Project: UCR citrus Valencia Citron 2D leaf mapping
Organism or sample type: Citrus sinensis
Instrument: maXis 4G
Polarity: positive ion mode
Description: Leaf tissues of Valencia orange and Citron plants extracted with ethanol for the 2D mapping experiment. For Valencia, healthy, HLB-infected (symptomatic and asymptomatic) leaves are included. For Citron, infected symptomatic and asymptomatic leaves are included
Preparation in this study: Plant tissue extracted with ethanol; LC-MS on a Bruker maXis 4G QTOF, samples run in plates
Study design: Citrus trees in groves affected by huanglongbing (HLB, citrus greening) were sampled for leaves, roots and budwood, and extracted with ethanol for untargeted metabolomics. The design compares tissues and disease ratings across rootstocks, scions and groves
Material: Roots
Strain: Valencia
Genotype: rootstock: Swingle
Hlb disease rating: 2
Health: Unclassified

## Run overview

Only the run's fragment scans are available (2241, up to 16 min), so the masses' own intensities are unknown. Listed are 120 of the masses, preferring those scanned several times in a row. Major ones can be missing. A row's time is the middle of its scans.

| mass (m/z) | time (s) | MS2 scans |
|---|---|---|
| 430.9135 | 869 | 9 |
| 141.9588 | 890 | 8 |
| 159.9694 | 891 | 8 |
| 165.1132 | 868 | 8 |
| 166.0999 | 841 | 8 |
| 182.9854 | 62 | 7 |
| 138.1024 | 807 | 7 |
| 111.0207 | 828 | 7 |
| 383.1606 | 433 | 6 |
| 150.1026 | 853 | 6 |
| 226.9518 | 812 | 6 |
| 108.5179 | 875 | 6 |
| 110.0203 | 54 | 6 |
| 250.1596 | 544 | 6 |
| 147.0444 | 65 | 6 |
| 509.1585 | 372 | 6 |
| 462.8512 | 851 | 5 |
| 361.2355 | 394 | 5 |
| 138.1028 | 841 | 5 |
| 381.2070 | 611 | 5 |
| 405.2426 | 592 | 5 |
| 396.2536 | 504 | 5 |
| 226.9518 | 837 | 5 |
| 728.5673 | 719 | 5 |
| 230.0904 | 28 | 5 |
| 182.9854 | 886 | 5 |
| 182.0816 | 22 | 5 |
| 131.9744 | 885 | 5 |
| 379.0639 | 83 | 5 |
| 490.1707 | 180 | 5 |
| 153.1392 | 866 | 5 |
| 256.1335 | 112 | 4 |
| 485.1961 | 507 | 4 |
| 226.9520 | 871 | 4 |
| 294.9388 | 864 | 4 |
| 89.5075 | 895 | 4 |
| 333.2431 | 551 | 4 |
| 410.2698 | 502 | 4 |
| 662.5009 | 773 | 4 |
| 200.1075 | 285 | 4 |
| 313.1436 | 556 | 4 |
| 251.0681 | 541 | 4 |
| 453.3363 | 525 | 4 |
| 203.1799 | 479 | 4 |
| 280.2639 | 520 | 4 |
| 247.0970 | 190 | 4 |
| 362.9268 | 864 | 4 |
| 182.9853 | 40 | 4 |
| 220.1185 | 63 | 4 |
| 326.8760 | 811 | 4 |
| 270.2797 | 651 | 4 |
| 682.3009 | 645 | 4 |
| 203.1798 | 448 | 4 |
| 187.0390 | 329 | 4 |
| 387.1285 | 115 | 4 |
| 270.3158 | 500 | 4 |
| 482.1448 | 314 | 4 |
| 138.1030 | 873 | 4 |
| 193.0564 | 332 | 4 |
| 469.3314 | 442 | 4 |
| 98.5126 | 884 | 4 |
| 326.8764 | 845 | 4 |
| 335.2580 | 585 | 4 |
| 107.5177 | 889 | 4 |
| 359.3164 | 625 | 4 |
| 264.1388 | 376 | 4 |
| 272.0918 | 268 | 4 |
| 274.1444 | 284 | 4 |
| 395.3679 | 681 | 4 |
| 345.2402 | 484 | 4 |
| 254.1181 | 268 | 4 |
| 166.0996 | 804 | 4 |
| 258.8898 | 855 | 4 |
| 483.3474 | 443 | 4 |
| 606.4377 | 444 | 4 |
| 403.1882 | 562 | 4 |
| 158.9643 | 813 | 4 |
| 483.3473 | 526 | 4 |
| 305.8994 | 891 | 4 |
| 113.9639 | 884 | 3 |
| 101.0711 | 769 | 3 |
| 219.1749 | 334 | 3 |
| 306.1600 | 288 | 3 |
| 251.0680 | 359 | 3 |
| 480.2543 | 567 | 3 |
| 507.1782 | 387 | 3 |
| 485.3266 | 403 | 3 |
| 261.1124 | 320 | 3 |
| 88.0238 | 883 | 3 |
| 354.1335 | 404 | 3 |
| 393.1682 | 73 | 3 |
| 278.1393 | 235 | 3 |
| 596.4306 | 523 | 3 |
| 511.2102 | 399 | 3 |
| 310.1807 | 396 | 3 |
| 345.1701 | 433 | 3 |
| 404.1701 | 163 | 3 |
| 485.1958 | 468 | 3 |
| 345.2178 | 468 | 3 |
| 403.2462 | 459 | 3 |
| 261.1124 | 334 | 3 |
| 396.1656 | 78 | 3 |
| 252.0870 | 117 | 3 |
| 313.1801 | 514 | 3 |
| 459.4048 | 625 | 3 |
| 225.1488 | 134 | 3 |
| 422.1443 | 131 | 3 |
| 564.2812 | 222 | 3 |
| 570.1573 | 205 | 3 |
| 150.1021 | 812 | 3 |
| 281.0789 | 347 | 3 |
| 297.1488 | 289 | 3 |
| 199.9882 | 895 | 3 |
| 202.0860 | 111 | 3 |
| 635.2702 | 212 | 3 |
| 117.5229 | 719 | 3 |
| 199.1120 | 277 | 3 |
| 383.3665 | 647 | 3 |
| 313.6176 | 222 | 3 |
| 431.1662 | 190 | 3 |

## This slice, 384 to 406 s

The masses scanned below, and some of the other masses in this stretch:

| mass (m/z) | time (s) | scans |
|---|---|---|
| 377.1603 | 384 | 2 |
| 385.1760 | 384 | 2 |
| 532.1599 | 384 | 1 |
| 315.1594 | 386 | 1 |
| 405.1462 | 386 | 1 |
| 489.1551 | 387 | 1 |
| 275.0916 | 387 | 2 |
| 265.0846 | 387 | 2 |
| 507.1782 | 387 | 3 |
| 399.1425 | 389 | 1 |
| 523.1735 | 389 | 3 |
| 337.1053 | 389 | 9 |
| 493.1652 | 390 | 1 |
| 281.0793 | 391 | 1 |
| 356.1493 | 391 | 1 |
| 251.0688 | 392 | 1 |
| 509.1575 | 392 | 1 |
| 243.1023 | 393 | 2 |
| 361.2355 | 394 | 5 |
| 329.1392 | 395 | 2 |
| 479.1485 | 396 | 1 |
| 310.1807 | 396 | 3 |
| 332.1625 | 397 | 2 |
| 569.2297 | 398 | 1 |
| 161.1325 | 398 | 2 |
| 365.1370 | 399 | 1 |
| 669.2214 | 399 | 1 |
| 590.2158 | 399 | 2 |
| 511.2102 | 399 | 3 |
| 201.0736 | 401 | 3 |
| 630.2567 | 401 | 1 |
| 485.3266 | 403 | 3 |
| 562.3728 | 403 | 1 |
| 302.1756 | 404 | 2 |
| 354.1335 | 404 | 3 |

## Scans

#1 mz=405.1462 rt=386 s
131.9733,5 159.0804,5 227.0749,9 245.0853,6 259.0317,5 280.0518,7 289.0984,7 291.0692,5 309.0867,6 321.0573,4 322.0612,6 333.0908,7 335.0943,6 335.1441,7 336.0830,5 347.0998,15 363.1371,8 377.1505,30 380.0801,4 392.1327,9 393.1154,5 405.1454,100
Neutral losses: CO to 377.1505, C2H2O to 363.1371. Formula: undetermined. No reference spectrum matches.

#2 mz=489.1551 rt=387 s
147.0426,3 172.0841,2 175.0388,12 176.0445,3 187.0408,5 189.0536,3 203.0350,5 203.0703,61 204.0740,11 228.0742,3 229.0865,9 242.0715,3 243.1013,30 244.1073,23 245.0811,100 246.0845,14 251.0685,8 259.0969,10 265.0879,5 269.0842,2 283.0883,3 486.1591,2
Composition C28H25O8+; not identified further. Class: Coumarins and derivatives.
Assigned peaks:
265.0879 = C17H13O3+
259.0969 = C15H15O4+
251.0685 = C16H11O3+
245.0811 = C14H13O4+
243.1013 = C15H15O3+
229.0865 = C14H13O3+
203.0703 = C12H11O3+
203.0350 = C11H7O4+
187.0408 = C11H7O3+
175.0388 = C10H7O3+

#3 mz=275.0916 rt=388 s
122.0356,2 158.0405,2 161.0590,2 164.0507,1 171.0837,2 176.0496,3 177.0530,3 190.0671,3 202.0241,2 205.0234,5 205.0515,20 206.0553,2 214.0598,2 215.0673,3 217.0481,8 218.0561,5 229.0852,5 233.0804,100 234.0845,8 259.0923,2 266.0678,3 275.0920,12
Composition C15H15O5+; not identified further.
Assigned peaks:
275.0920 = C15H15O5+ (precursor)
233.0804 = C13H13O4+
229.0852 = C14H13O3+
217.0481 = C12H9O4+
205.0515 = C11H9O4+

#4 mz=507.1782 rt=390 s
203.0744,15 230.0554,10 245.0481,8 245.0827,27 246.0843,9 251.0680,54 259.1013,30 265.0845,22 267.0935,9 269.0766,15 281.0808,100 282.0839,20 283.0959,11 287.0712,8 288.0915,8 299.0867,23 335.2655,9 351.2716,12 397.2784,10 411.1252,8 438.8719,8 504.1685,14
Ion C30H28NaO6+, likely [M+Na]+ of C30H28O6; structure open. This scan alone may not settle the call.
Assigned peaks:
411.1252 = C26H19O5+
299.0867 = C15H16NaO5+
287.0712 = C19H11O3+
269.0766 = C14H14NaO4+
251.0680 = C14H12NaO3+
245.0827 = C14H13O4+

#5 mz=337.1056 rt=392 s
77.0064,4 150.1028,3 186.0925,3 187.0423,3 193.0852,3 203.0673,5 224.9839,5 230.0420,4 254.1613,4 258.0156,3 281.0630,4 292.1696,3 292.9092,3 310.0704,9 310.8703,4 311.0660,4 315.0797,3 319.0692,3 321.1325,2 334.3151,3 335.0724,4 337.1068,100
Best ion formula, uncertain: C18H18NaO5+. This scan alone may not settle the call.

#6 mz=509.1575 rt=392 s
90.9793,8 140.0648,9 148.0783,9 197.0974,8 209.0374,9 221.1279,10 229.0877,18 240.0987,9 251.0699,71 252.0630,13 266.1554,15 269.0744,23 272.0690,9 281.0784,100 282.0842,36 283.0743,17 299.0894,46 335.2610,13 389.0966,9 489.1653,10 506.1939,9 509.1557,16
Best ion formula, uncertain: C29H26NaO7+. This scan alone may not settle the call.
Assigned peaks:
509.1557 = C29H26NaO7+ (precursor)
281.0784 = C15H14NaO4+
229.0877 = C14H13O3+
197.0974 = C14H13O+
90.9793 = C3NaO2+

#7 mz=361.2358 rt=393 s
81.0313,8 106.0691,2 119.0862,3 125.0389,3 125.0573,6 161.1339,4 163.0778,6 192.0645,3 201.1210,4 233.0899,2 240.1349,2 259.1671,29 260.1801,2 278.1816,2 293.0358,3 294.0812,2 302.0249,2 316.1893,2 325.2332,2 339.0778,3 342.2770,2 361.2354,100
Best ion formula, uncertain: C20H34NaO4+. This scan alone may not settle the call.
Assigned peaks:
361.2354 = C20H34NaO4+ (precursor)
259.1671 = C15H24NaO2+
161.1339 = C12H17+
125.0573 = C5H10NaO2+
119.0862 = C9H11+
81.0313 = C3H6NaO+

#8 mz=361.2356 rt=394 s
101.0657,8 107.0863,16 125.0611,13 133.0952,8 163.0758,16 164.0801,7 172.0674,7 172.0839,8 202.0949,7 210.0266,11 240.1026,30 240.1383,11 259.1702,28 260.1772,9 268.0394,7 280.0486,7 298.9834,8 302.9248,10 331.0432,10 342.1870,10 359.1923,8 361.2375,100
Best ion formula, uncertain: C20H34NaO4+. This scan alone may not settle the call.

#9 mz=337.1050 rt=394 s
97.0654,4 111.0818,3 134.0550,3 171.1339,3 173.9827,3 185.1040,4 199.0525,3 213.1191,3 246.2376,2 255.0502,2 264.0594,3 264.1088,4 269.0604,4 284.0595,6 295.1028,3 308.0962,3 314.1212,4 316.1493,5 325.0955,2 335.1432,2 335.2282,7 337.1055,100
Best ion formula, uncertain: C18H18NaO5+. This scan alone may not settle the call.

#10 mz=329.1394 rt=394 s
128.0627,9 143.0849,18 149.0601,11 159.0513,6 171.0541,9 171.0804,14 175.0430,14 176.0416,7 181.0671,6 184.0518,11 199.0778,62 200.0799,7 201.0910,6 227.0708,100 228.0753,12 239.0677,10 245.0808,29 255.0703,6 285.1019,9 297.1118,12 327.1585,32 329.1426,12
Best ion formula, uncertain: C19H21O5+. This scan alone may not settle the call.
Assigned peaks:
329.1426 = C19H21O5+ (precursor)
297.1118 = C18H17O4+
245.0808 = C14H13O4+
227.0708 = C14H11O3+
201.0910 = C13H13O2+
171.0804 = C12H11O+
149.0601 = C9H9O2+
143.0849 = C11H11+

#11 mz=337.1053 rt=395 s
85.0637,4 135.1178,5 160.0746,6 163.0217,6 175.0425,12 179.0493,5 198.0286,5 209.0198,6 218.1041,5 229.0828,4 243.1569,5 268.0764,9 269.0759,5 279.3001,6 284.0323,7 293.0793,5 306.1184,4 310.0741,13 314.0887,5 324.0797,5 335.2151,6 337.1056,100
Best ion formula, uncertain: C18H18NaO5+. This scan alone may not settle the call.

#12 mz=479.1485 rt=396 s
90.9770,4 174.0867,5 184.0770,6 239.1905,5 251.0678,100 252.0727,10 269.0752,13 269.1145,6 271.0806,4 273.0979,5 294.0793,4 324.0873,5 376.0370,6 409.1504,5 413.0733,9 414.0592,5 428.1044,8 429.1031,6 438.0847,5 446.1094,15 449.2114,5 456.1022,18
Composition C28H24NaO6+; not identified further. This scan alone may not settle the call.
Assigned peaks:
251.0678 = C14H12NaO3+

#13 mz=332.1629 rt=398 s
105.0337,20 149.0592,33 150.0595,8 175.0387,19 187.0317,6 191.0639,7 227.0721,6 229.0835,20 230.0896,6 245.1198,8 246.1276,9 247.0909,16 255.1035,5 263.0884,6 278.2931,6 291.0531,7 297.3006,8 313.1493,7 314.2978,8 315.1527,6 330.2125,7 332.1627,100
Composition C20H23NNaO2+; not identified further. This ion alone may not settle the call.

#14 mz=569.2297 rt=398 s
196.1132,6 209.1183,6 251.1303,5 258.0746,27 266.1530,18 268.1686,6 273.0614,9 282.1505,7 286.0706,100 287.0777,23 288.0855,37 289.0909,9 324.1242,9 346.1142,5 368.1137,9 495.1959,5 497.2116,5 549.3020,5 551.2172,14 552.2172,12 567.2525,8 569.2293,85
Neutral losses: H2O to 551.2172. Candidate ion formulas, none certain: C33H33N2O7+ 0.13. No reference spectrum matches.

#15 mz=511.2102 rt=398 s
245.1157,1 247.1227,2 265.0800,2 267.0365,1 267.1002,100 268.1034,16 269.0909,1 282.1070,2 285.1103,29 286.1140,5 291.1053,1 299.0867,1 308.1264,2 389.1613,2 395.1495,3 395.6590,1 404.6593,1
Best ion formula, uncertain: C30H32NaO6+.

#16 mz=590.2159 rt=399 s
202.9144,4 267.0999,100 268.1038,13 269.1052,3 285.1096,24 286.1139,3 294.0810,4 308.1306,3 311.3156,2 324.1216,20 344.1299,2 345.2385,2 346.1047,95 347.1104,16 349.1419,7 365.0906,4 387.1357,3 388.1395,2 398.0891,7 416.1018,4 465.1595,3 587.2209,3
Best ion formula, uncertain: C34H33NNaO7+.
Assigned peaks:
285.1096 = C15H18NaO4+

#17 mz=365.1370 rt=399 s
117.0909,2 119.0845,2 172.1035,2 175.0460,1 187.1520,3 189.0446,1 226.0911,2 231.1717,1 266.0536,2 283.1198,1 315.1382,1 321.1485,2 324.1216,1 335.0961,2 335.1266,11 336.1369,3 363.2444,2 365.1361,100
Neutral losses: CH2O to 335.1266, CO2 to 321.1485. Candidate ion formulas, none certain: C14H25N2O7S+ 0.12. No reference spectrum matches.

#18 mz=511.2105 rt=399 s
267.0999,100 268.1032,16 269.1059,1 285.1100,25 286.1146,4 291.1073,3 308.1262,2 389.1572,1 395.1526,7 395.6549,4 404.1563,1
Best ion formula, uncertain: C30H32NaO6+.
Assigned peaks:
395.1526 = C23H23O6+

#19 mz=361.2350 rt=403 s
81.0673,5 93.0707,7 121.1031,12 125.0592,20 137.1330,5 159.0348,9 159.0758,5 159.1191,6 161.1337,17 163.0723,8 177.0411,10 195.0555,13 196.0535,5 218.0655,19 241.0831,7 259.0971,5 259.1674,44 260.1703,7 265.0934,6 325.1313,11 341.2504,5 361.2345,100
Ion C20H34NaO4+, likely [M+Na]+ of C20H34O4; structure open.

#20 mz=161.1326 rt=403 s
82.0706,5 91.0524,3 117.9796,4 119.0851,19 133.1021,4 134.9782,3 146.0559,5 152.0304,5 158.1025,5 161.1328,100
Best ion formula, uncertain: C12H17+.

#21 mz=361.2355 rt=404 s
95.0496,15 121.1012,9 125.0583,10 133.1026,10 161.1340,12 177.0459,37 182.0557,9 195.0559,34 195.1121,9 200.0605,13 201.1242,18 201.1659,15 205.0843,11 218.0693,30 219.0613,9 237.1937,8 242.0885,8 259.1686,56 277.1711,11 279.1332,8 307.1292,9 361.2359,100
Composition C20H34NaO4+; not identified further. This scan alone may not settle the call.

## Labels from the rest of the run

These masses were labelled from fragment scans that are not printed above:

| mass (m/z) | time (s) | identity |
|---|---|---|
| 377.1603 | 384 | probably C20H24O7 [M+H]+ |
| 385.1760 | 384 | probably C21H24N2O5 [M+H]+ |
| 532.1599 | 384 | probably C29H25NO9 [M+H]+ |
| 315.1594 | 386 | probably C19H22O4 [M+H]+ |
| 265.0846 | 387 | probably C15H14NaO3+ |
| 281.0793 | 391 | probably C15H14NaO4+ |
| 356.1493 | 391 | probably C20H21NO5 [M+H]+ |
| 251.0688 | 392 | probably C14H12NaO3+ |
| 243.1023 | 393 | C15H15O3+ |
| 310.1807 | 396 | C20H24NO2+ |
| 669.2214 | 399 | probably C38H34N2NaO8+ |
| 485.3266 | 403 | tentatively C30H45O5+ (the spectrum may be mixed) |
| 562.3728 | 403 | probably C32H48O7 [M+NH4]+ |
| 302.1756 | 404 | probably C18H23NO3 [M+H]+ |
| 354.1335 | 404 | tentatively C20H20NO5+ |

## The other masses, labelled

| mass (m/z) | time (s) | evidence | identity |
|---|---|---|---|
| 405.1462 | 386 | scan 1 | not assigned |
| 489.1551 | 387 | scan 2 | C28H25O8+ |
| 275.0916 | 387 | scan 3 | C15H15O5+ |
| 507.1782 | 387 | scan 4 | probably C30H28O6 [M+Na]+ |
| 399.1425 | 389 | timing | probably [M+Na]+ of the molecule that gives 377.1603 (C20H24O7) |
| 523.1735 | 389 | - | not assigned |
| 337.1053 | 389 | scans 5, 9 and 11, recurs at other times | tentatively C18H18NaO5+ (perhaps background, or a peak's tail) |
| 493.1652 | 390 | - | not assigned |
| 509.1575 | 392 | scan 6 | tentatively C29H26NaO7+ |
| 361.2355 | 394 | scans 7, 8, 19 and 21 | probably C20H34O4 [M+Na]+ |
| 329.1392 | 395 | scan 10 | tentatively C19H21O5+ |
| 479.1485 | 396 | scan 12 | probably C28H24NaO6+ |
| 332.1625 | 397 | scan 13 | probably C20H23NNaO2+ |
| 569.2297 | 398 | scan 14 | not assigned |
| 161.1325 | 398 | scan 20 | tentatively C12H17+ |
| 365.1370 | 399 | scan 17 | not assigned |
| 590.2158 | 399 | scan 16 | tentatively C34H33NNaO7+ |
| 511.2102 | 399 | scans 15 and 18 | tentatively C30H32NaO6+ |
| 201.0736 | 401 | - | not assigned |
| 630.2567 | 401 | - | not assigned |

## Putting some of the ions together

- At 384 s, 2 masses probably come from one molecule, C20H24O7: 377.1603 [M+H]+ and 399.1425 [M+Na]+.